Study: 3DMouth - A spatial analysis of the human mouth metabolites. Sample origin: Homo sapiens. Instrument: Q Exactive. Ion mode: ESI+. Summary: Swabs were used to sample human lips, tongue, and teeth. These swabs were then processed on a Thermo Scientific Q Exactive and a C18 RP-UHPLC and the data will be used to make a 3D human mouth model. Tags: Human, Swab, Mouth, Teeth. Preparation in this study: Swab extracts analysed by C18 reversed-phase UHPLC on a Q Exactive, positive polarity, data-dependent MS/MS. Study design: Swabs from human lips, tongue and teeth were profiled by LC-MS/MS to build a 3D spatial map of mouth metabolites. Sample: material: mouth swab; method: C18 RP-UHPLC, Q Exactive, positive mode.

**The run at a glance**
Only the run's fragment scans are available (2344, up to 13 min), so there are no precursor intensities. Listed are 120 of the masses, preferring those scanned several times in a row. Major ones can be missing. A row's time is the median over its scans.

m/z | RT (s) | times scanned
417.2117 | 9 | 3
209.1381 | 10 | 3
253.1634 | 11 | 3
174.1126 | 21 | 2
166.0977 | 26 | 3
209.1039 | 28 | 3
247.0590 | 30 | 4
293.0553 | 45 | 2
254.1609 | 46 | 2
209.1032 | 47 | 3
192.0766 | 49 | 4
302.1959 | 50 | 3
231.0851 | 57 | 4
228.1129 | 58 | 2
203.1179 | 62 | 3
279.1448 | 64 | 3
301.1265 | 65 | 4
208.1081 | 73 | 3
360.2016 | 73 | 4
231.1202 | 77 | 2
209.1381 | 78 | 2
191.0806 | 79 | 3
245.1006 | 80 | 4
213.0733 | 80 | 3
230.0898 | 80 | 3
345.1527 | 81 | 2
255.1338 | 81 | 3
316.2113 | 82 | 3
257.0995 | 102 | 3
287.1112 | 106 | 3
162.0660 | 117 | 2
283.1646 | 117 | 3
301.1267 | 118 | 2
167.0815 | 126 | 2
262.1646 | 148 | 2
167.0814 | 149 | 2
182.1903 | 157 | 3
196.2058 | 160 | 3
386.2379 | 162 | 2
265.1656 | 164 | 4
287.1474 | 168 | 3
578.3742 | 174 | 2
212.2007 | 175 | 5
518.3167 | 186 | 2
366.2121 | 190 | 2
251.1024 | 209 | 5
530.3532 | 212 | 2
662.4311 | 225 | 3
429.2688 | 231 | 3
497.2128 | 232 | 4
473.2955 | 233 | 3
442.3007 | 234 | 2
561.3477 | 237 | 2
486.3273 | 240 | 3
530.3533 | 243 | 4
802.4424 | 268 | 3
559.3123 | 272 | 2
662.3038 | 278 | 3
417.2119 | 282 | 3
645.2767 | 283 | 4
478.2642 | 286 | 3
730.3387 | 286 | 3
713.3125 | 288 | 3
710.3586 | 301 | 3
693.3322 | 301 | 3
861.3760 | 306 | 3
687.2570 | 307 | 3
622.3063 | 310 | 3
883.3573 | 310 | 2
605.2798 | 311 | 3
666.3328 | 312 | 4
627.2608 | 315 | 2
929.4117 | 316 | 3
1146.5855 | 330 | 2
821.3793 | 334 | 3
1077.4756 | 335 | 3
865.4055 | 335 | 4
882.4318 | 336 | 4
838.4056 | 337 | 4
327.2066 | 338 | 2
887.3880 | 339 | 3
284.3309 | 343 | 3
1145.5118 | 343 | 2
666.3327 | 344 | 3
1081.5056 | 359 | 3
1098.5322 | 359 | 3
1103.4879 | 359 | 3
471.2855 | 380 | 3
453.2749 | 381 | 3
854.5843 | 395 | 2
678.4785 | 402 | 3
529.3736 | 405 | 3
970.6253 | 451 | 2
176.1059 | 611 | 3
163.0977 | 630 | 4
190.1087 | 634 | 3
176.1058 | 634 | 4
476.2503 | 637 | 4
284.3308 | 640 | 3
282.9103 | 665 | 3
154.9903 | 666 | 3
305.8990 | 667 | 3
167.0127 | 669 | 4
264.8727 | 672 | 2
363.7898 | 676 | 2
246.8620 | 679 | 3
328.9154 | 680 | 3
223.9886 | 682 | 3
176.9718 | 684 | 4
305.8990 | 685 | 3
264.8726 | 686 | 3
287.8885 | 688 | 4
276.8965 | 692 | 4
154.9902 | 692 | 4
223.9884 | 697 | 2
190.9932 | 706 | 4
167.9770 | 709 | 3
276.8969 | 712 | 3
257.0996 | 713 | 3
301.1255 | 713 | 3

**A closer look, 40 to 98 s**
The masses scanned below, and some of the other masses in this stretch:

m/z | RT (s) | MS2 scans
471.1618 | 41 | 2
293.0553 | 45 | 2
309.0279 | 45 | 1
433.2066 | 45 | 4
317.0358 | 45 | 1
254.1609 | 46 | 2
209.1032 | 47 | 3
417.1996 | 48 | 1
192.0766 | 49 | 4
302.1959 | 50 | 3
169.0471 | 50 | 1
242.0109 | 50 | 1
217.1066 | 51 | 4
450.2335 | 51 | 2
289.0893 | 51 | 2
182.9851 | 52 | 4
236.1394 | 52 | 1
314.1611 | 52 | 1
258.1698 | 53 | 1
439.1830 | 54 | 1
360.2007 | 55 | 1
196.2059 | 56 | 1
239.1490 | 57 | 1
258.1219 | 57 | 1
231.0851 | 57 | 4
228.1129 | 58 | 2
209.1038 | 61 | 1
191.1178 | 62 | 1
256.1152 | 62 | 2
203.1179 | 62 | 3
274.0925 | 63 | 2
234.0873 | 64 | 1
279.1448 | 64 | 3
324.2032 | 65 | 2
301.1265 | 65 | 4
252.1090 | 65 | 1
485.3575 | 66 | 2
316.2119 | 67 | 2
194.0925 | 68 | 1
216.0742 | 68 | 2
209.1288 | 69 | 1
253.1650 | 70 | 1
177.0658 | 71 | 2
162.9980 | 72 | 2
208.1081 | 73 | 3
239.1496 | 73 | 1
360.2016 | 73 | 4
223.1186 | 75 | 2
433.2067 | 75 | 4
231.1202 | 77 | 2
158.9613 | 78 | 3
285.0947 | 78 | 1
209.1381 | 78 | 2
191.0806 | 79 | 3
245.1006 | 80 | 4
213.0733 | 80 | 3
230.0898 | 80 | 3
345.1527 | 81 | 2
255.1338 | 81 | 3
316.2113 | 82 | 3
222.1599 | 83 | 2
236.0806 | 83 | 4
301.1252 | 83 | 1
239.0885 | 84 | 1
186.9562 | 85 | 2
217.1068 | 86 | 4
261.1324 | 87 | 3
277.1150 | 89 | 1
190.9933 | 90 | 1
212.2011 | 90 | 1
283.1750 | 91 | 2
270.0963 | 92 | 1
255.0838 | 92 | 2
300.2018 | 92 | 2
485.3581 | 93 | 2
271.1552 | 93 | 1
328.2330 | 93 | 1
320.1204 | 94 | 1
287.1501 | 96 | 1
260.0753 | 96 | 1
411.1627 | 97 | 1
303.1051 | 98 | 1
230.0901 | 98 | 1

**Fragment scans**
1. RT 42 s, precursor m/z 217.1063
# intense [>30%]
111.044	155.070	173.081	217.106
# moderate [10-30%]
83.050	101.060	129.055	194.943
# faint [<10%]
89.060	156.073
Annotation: Best ion formula, uncertain: C10H17O5+. (p = 0.86).
Peak formulas, by exact mass:
  83.050 = C5H7O+
  89.060 = C4H9O2+
  101.060 = C5H9O2+
  111.044 = C6H7O2+
  129.055 = C6H9O3+ (C4H8O2 lost)
  173.081 = C8H13O4+ (C2H4O lost)
  217.106 = C10H17O5+ (precursor)

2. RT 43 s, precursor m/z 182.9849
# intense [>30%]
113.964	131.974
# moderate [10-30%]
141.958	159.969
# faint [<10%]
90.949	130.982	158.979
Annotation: Likely inorganic or metal-containing ion. (p = 0.80)

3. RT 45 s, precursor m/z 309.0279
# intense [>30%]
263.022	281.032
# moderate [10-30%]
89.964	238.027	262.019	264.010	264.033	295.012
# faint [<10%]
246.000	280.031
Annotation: Mass differences fit CO to 281.032, CH2O2 to 263.022. Tentative formulas, best first: C11H9N4O5S+, score 0.12.

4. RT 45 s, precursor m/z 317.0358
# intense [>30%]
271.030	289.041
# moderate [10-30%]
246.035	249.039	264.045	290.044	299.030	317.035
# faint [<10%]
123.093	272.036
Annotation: Mass differences fit CO to 289.041, CH2O2 to 271.030.

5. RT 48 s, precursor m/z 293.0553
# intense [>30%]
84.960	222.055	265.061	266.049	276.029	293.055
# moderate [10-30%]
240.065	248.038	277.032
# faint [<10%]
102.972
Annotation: Likely iron adduct ion: FeC10H18N2O3Na+. (p = 0.80)

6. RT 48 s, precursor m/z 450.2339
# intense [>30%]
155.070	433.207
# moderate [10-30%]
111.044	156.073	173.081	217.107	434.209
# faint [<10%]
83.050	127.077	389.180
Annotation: Likely 1,4,7,14,17,20-hexaoxacyclohexacosane-8,13,21,26-tetrone, O=C1CCCCC(=O)OCCOCCOC(=O)CCCCC(=O)OCCOCCO1 (C20H32O10, [M+NH4]+). (p = 0.74).
Possible structures for C20H32O10 [M+NH4]+ (probability):
  1,4,7,14,17,20-hexaoxacyclohexacosane-8,13,21,26-tetrone, O=C1CCCCC(=O)OCCOCCOC(=O)CCCCC(=O)OCCOCCO1: 0.74
  something else: 0.26
Peak formulas, by exact mass:
  83.050 = C5H7O+
  111.044 = C6H7O2+
  127.077 = C7H11O2+
  173.081 = C8H13O4+
  217.107 = C10H17O5+
  389.180 = C18H29O9+ (C2H7NO lost)
  433.207 = C20H33O10+ (NH3 lost)

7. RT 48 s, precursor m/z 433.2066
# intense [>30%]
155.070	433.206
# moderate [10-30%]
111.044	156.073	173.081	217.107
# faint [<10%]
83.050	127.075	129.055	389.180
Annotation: [M+H]+ of C20H32O10; best candidate, uncertain: 1,4,7,14,17,20-hexaoxacyclohexacosane-8,13,21,26-tetrone, O=C1CCCCC(=O)OCCOCCOC(=O)CCCCC(=O)OCCOCCO1. (p = 0.67).
Possible structures for C20H32O10 [M+H]+ (probability):
  1,4,7,14,17,20-hexaoxacyclohexacosane-8,13,21,26-tetrone, O=C1CCCCC(=O)OCCOCCOC(=O)CCCCC(=O)OCCOCCO1: 0.67
  something else: 0.33
Peak formulas, by exact mass:
  83.050 = C5H7O+
  111.044 = C6H7O2+
  127.075 = C7H11O2+
  129.055 = C6H9O3+
  173.081 = C8H13O4+
  217.107 = C10H17O5+
  389.180 = C18H29O9+ (C2H4O lost)
  433.206 = C20H33O10+ (precursor)

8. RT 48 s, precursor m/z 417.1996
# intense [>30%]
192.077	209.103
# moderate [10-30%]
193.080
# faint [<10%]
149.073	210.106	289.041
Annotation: Best ion formula, uncertain: C18H25N8O4+. This ion alone may not settle the call. (p = 0.79).
Peak formulas, by exact mass:
  149.073 = C8H9N2O+
  192.077 = C9H10N3O2+
  209.103 = C9H13N4O2+
  289.041 = C9H5N8O4+

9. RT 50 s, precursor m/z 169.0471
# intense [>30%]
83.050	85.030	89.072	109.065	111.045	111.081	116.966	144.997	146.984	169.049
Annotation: Best ion formula, uncertain: C6H10NaO4+. This scan alone may not settle the call. Some main peaks are unassigned, so the spectrum may be mixed.

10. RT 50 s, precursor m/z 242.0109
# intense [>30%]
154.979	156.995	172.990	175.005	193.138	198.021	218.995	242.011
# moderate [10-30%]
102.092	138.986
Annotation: Likely iron adduct ion: FeC8H12NO4+. (p = 0.91)

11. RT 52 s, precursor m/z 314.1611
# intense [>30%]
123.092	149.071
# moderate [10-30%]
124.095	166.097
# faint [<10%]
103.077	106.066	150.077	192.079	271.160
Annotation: Best ion formula, uncertain: C16H20N5O2+. This scan alone may not settle the call. (p = 0.79).
Peak formulas, by exact mass:
  103.077 = C5H11O2+
  106.066 = C7H8N+
  123.092 = C7H11N2+
  149.071 = C8H9N2O+
  166.097 = C8H12N3O+
  192.079 = C9H10N3O2+

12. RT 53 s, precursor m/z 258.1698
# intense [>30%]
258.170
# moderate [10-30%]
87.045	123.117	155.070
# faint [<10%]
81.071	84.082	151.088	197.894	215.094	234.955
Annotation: Best ion formula, uncertain: C13H24NO4+. (p = 0.71).
Possible structures for C13H23NO4 [M+H]+ (probability):
  4-oxo-4-(2,2,6,6-tetramethylpiperidin-4-yl)oxybutanoic acid, CC1(C)CC(OC(=O)CCC(=O)O)CC(C)(C)N1: 0.18
  something else: 0.82
Peak formulas, by exact mass:
  81.071 = C6H9+
  84.082 = C5H10N+
  87.045 = C4H7O2+
  123.117 = C9H15+
  258.170 = C13H24NO4+ (precursor)

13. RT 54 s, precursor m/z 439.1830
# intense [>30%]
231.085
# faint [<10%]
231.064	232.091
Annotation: Best ion formula, uncertain: C18H24N8NaO4+. This ion alone may not settle the call. (p = 0.61)

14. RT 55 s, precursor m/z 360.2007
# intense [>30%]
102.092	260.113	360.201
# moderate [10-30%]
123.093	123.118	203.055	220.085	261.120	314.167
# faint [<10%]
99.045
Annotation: Best ion formula, uncertain: C17H30NO7+. This scan alone may not settle the call. (p = 0.82).
Peak formulas, by exact mass:
  99.045 = C5H7O2+
  102.092 = C5H12NO+
  123.118 = C9H15+
  203.055 = C8H11O6+
  260.113 = C11H18NO6+
  360.201 = C17H30NO7+ (precursor)

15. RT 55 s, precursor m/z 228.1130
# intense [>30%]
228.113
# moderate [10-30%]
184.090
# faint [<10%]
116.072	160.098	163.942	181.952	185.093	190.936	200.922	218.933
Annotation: Best ion formula, uncertain: C13H14N3O+.

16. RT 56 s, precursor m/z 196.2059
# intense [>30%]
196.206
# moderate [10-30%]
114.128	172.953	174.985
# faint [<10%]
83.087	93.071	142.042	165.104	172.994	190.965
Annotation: [M+H]+ of C13H25N; a weak lead is N,N-Dicyclohexylmethylamine, CN(C1CCCCC1)C1CCCCC1 or something close to it.

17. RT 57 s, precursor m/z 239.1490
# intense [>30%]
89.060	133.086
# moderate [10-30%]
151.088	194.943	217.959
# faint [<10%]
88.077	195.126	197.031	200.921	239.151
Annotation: Likely pentaethylene glycol, OCCOCCOCCOCCOCCO (C10H22O6, [M+H]+). (p = 0.77).
Possible structures for C10H22O6 [M+H]+ (probability):
  pentaethylene glycol, OCCOCCOCCOCCOCCO: 0.77
  something else: 0.23
Peak formulas, by exact mass:
  89.060 = C4H9O2+
  239.151 = C10H23O6+ (precursor)

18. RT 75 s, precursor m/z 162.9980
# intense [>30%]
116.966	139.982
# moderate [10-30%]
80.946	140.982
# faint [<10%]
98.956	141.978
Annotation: Likely inorganic or metal-containing ion. (p = 0.80)

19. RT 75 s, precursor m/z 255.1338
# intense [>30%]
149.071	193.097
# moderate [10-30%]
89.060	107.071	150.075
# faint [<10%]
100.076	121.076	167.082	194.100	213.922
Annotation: [M+H]+ of C12H18N2O4; a weak lead is Cc1ccc(NC(=O)OCCOCCO)cc1N or something close to it. (p = 0.51).
Possible structures for C12H18N2O4 [M+H]+ (probability):
  Cc1ccc(NC(=O)OCCOCCO)cc1N: 0.39
  Cc1ccc(N)cc1NC(=O)OCCOCCO: 0.21
  Cc1c(N)cccc1NC(=O)OCCOCCO: 0.15
  something else: 0.25
Peak formulas, by exact mass:
  89.060 = C4H9O2+
  100.076 = C5H10NO+
  107.071 = C4H11O3+
  121.076 = C7H9N2+
  149.071 = C8H9N2O+
  167.082 = C8H11N2O2+ (C4H8O2 lost)
  193.097 = C10H13N2O2+ (C2H6O2 lost)

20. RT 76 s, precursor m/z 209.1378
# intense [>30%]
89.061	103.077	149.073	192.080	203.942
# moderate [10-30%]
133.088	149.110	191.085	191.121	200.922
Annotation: Likely COCCOCCOCCOCCO (C9H20O5, [M+H]+). Some main peaks are unassigned, so the spectrum may be mixed.

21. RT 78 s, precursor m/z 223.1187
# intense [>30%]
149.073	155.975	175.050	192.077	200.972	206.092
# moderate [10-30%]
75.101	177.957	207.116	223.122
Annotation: Ion formula C9H19O6+; adduct and structure open. This scan alone may not settle the call. Some main peaks are unassigned, so the spectrum may be mixed.

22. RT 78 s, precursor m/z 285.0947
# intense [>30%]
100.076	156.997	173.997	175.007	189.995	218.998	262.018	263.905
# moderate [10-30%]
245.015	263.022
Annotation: No confident match or formula.

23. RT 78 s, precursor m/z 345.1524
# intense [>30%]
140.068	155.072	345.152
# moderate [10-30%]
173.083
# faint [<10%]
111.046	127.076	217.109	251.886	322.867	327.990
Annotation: Best ion formula, uncertain: C14H26NaO8+. This ion alone may not settle the call.

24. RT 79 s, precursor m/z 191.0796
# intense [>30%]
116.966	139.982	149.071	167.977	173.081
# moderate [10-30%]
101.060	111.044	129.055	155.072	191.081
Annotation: Likely inorganic or metal-containing ion. This scan alone may not settle the call. (p = 0.69)

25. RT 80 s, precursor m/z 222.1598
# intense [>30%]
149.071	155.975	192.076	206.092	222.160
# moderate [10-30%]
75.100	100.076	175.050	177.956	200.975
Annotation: Ion C12H20N3O+, likely [M+H]+ of C12H19N3O; structure open. Some main peaks are unassigned, so the spectrum may be mixed.

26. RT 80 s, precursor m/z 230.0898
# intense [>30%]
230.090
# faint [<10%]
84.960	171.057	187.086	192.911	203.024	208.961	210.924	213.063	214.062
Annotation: Ion formula C10H13N3NaO2+; adduct and structure open. This ion alone may not settle the call.

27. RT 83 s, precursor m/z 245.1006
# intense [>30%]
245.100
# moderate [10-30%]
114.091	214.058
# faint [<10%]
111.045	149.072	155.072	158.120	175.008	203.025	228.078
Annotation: Best ion formula, uncertain: C10H14N4NaO2+. (p = 0.59).
Possible structures for C10H14N4O2 [M+Na]+ (probability):
  1-[[3-(carbamoylamino)phenyl]methyl]-3-methylurea, CNC(=O)NCc1cccc(NC(N)=O)c1: 0.12
  something else: 0.88
Peak formulas, by exact mass:
  111.045 = C6H7O2+
  114.091 = C6H12NO+
  149.072 = C8H9N2O+ (C2H5N2NaO lost)
  214.058 = C9H9N3NaO2+ (CH5N lost)
  245.100 = C10H14N4NaO2+ (precursor)

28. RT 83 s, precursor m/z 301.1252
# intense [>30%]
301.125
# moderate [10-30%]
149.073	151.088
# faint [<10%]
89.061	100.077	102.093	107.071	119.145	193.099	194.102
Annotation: Best ion formula, uncertain: C13H18N4NaO3+. This ion alone may not settle the call. (p = 0.75).
Peak formulas, by exact mass:
  100.077 = C5H10NO+
  102.093 = C5H12NO+
  107.071 = C4H11O3+
  149.073 = C8H9N2O+
  151.088 = C8H11N2O+
  193.099 = C10H13N2O2+
  301.125 = C13H18N4NaO3+ (precursor)

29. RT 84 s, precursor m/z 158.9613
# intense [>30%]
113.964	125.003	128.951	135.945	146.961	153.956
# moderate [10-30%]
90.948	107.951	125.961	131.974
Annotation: Likely inorganic or metal-containing ion. (p = 0.80)

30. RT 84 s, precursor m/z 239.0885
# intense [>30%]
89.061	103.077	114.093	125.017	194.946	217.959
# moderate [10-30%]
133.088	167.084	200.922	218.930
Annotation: By mass alone: 114.093 C6H12NO+, 103.077 C5H11O2+, 89.061 C4H9O2+.

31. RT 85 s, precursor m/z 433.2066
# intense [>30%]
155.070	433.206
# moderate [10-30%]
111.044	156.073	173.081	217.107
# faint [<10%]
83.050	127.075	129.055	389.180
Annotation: [M+H]+ of C20H32O10; best candidate, uncertain: 1,4,7,14,17,20-hexaoxacyclohexacosane-8,13,21,26-tetrone, O=C1CCCCC(=O)OCCOCCOC(=O)CCCCC(=O)OCCOCCO1. (p = 0.67).
Possible structures for C20H32O10 [M+H]+ (probability):
  1,4,7,14,17,20-hexaoxacyclohexacosane-8,13,21,26-tetrone, O=C1CCCCC(=O)OCCOCCOC(=O)CCCCC(=O)OCCOCCO1: 0.67
  something else: 0.33
Peak formulas, by exact mass:
  83.050 = C5H7O+
  111.044 = C6H7O2+
  127.075 = C7H11O2+
  129.055 = C6H9O3+
  173.081 = C8H13O4+
  217.107 = C10H17O5+
  389.180 = C18H29O9+ (C2H4O lost)
  433.206 = C20H33O10+ (precursor)

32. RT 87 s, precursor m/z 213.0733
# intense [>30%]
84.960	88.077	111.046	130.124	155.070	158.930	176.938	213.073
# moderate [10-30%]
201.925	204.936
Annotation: Best ion formula, uncertain: C8H14NaO5+. This scan alone may not settle the call.

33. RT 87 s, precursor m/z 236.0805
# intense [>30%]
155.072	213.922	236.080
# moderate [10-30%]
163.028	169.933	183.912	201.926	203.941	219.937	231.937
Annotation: Unassigned.

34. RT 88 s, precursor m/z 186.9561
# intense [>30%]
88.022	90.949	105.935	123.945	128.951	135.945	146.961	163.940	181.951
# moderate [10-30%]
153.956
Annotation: Likely inorganic or metal-containing ion. (p = 0.80)

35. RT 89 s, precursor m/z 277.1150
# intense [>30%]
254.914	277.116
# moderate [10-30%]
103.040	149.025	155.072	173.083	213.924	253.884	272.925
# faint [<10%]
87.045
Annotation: Ion formula C12H18N2NaO4+; adduct and structure open. This ion alone may not settle the call.

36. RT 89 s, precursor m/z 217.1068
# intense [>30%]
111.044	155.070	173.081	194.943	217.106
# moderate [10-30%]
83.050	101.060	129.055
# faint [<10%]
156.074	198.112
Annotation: Best ion formula, uncertain: C10H17O5+. (p = 0.86).
Peak formulas, by exact mass:
  83.050 = C5H7O+
  101.060 = C5H9O2+
  111.044 = C6H7O2+
  129.055 = C6H9O3+ (C4H8O2 lost)
  173.081 = C8H13O4+ (C2H4O lost)
  217.106 = C10H17O5+ (precursor)

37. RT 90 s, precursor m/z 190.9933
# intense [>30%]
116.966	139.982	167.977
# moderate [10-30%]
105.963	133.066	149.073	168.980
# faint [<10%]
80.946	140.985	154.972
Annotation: Likely inorganic or metal-containing ion. (p = 0.80)

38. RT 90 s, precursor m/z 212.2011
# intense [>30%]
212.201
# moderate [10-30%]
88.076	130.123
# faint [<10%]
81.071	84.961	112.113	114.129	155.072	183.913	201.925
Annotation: Ion C13H26NO+, likely [M+H]+ of C13H25NO; structure open. This scan alone may not settle the call. (p = 0.82).
Peak formulas, by exact mass:
  81.071 = C6H9+
  88.076 = C4H10NO+
  112.113 = C7H14N+
  114.129 = C7H16N+ (C6H10O lost)
  130.123 = C7H16NO+ (C6H10 lost)
  212.201 = C13H26NO+ (precursor)

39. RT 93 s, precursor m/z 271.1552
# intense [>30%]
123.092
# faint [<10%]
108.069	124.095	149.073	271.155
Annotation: Best ion formula, uncertain: C15H19N4O+. (p = 0.54).
Possible structures for C15H18N4O [M+H]+ (probability):
  1,3-bis(5-amino-2-methylphenyl)urea, Cc1ccc(N)cc1NC(=O)Nc1cc(N)ccc1C: 0.23
  1,3-bis(3-amino-4-methylphenyl)urea, Cc1ccc(NC(=O)Nc2ccc(C)c(N)c2)cc1N: 0.07
  something else: 0.70
Peak formulas, by exact mass:
  123.092 = C7H11N2+
  149.073 = C8H9N2O+
  271.155 = C15H19N4O+ (precursor)

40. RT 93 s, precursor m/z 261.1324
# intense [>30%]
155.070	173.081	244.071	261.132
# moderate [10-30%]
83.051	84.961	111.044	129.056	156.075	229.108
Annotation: Best ion formula, uncertain: C12H21O6+. (p = 0.60).
Possible structures for C12H20O6 [M+H]+ (probability):
  1,4,7,10-tetraoxacyclohexadecane-11,16-dione, O=C1CCCCC(=O)OCCOCCOCCO1: 0.48
  something else: 0.52
Peak formulas, by exact mass:
  83.051 = C5H7O+
  111.044 = C6H7O2+
  129.056 = C6H9O3+
  173.081 = C8H13O4+ (C4H8O2 lost)
  229.108 = C11H17O5+ (CH4O lost)
  261.132 = C12H21O6+ (precursor)

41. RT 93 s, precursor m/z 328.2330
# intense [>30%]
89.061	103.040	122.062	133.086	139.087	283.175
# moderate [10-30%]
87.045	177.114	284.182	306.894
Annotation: Best ion formula, uncertain: C14H34NO7+. (p = 0.90).
Peak formulas, by exact mass:
  87.045 = C4H7O2+
  89.061 = C4H9O2+
  103.040 = C4H7O3+
  177.114 = C8H17O4+
  283.175 = C12H27O7+ (C2H7N lost)

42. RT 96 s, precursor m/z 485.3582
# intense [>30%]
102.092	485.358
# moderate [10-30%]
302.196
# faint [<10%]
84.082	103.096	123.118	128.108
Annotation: Likely CC1(C)CC(OC(=O)CCC(=O)OC2CC(C)(C)N(CCO)C(C)(C)C2)CC(C)(C)N1CCO (C26H48N2O6, [M+H]+). (p = 0.72).
Possible structures for C26H48N2O6 [M+H]+ (probability):
  CC1(C)CC(OC(=O)CCC(=O)OC2CC(C)(C)N(CCO)C(C)(C)C2)CC(C)(C)N1CCO: 0.72
  CCON1C(C)(C)CC(OC(=O)CCC(=O)OC2CC(C)(C)N(OCC)C(C)(C)C2)CC1(C)C: 0.04
  something else: 0.24
Peak formulas, by exact mass:
  84.082 = C5H10N+ tetrahydropyridinium (piperidine type)
  102.092 = C5H12NO+
  123.118 = C9H15+
  128.108 = C7H14NO+
  302.196 = C15H28NO5+
  485.358 = C26H49N2O6+ (precursor)

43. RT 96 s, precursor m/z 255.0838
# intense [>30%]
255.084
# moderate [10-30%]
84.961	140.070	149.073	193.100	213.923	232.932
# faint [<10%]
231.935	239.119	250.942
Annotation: Not annotated.

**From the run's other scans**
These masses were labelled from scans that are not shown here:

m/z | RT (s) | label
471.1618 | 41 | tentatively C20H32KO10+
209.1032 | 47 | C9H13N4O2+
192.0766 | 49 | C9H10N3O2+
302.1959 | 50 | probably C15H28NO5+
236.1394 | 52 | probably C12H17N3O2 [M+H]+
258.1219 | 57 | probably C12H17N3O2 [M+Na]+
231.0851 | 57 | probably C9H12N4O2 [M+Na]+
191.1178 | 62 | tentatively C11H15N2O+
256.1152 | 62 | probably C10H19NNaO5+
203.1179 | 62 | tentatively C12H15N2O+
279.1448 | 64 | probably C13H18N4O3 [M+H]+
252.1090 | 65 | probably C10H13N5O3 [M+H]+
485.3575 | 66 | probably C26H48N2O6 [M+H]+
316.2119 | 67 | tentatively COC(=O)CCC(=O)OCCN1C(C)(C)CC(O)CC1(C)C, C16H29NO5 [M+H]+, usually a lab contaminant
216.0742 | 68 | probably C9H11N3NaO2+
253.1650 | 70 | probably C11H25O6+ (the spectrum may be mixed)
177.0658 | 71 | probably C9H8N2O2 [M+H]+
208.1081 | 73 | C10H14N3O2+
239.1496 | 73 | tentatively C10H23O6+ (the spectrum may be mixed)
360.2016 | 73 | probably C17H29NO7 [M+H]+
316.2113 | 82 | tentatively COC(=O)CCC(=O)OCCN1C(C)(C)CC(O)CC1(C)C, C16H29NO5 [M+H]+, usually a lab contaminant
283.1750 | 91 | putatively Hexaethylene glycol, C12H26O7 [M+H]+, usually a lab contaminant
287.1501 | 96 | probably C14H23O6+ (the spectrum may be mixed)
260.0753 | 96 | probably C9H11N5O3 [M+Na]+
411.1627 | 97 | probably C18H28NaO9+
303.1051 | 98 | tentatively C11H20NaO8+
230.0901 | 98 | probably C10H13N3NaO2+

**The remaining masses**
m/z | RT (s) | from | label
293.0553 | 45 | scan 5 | probably an iron adduct ion
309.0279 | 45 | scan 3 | unassigned
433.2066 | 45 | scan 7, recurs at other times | tentatively 1,4,7,14,17,20-hexaoxacyclohexacosane-8,13,21,26-tetrone, C20H32O10 [M+H]+, usually a lab contaminant (perhaps background, or a peak's tail)
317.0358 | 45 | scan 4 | unassigned
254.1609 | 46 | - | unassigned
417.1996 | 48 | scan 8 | tentatively C18H25N8O4+
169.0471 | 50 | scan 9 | tentatively C6H10NaO4+ (the spectrum may be mixed)
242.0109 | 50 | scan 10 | probably an iron adduct ion
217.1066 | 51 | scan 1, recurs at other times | tentatively C10H17O5+ (perhaps background, or a peak's tail)
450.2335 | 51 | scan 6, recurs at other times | likely 1,4,7,14,17,20-hexaoxacyclohexacosane-8,13,21,26-tetrone, C20H32O10 [M+NH4]+, usually a lab contaminant (perhaps background, or a peak's tail)
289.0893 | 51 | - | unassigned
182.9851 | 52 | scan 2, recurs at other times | probably an inorganic or metal-containing ion (perhaps background, or a peak's tail)
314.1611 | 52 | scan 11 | tentatively C16H20N5O2+
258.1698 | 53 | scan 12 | tentatively C13H24NO4+
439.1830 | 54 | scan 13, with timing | probably [2M+Na]+ of the molecule that gives 231.0851 (C9H12N4O2)
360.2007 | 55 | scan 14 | tentatively C17H30NO7+
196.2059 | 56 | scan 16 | tentatively N,N-Dicyclohexylmethylamine or an isomer, C13H25N [M+H]+, usually a lab contaminant
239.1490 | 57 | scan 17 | likely pentaethylene glycol, C10H22O6 [M+H]+, usually a lab contaminant
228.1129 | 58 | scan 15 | tentatively C13H14N3O+
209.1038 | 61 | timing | probably [M+H]+ of the molecule that gives 231.0851 (C9H12N4O2)
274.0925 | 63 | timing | probably [M+Na]+ of the molecule that gives 252.1090 (C10H13N5O3)
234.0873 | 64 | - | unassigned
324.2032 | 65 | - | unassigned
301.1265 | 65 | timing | probably [M+Na]+ of the molecule that gives 279.1448 (C13H18N4O3)
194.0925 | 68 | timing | probably [M+NH4]+ of the molecule that gives 177.0658 (C9H8N2O2)
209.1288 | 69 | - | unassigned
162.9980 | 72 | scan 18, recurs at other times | probably an inorganic or metal-containing ion (perhaps background, or a peak's tail)
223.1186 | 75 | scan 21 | probably C9H19O6+ (the spectrum may be mixed)
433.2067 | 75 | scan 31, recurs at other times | tentatively 1,4,7,14,17,20-hexaoxacyclohexacosane-8,13,21,26-tetrone, C20H32O10 [M+H]+, usually a lab contaminant (perhaps background, or a peak's tail)
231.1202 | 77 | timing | probably [M+Na]+ of the molecule that gives 209.1381 (likely COCCOCCOCCOCCO), usually a lab contaminant
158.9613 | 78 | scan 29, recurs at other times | probably an inorganic or metal-containing ion (perhaps background, or a peak's tail)
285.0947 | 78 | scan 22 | unassigned
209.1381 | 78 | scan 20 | likely COCCOCCOCCOCCO, C9H20O5 [M+H]+ (the spectrum may be mixed), usually a lab contaminant
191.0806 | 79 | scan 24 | probably an inorganic or metal-containing ion
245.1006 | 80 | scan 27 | tentatively C10H14N4NaO2+
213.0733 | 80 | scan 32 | tentatively C8H14NaO5+
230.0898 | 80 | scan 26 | probably C10H13N3NaO2+
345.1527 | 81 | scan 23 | tentatively C14H26NaO8+
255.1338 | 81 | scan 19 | tentatively Cc1ccc(NC(=O)OCCOCCO)cc1N or an isomer, C12H18N2O4 [M+H]+
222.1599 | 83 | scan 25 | probably C12H19N3O [M+H]+ (the spectrum may be mixed)
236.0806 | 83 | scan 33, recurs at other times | unassigned (perhaps background, or a peak's tail)
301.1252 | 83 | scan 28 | tentatively C13H18N4NaO3+
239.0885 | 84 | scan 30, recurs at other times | unassigned (perhaps background, or a peak's tail)
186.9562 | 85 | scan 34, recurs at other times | probably an inorganic or metal-containing ion (perhaps background, or a peak's tail)
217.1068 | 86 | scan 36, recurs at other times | tentatively C10H17O5+ (perhaps background, or a peak's tail)
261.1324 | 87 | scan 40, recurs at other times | tentatively C12H21O6+ (perhaps background, or a peak's tail)
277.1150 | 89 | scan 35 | probably C12H18N2NaO4+
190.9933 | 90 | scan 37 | probably an inorganic or metal-containing ion
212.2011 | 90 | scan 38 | probably C13H25NO [M+H]+
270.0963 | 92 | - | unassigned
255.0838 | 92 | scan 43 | unassigned
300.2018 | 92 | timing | probably [M+NH4]+ of the molecule that gives 283.1750 (putatively Hexaethylene glycol), usually a lab contaminant
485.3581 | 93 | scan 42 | likely CC1(C)CC(OC(=O)CCC(=O)OC2CC(C)(C)N(CCO)C(C)(C)C2)CC(C)(C)N1CCO, C26H48N2O6 [M+H]+, usually a lab contaminant
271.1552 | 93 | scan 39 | tentatively C15H19N4O+
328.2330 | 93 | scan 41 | tentatively C14H34NO7+
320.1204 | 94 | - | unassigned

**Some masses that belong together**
- At 57 s, 3 masses probably come from one molecule, C9H12N4O2: 231.0851 [M+Na]+, 209.1038 [M+H]+ and 439.1830 [2M+Na]+.
- At 64 s, 2 masses probably come from one molecule, C13H18N4O3: 279.1448 [M+H]+ and 301.1265 [M+Na]+.
- At 65 s, 2 masses probably come from one molecule, C10H13N5O3: 252.1090 [M+H]+ and 274.0925 [M+Na]+.
- At 71 s, 2 masses probably come from one molecule, C9H8N2O2: 177.0658 [M+H]+ and 194.0925 [M+NH4]+.
- At 78 s, 2 masses probably come from one molecule, likely COCCOCCOCCOCCO (C9H20O5), usually a lab contaminant: 209.1381 [M+H]+ and 231.1202 [M+Na]+.
- At 91 s, 2 masses probably come from one molecule, putatively Hexaethylene glycol (C12H26O7), usually a lab contaminant: 283.1750 [M+H]+ and 300.2018 [M+NH4]+.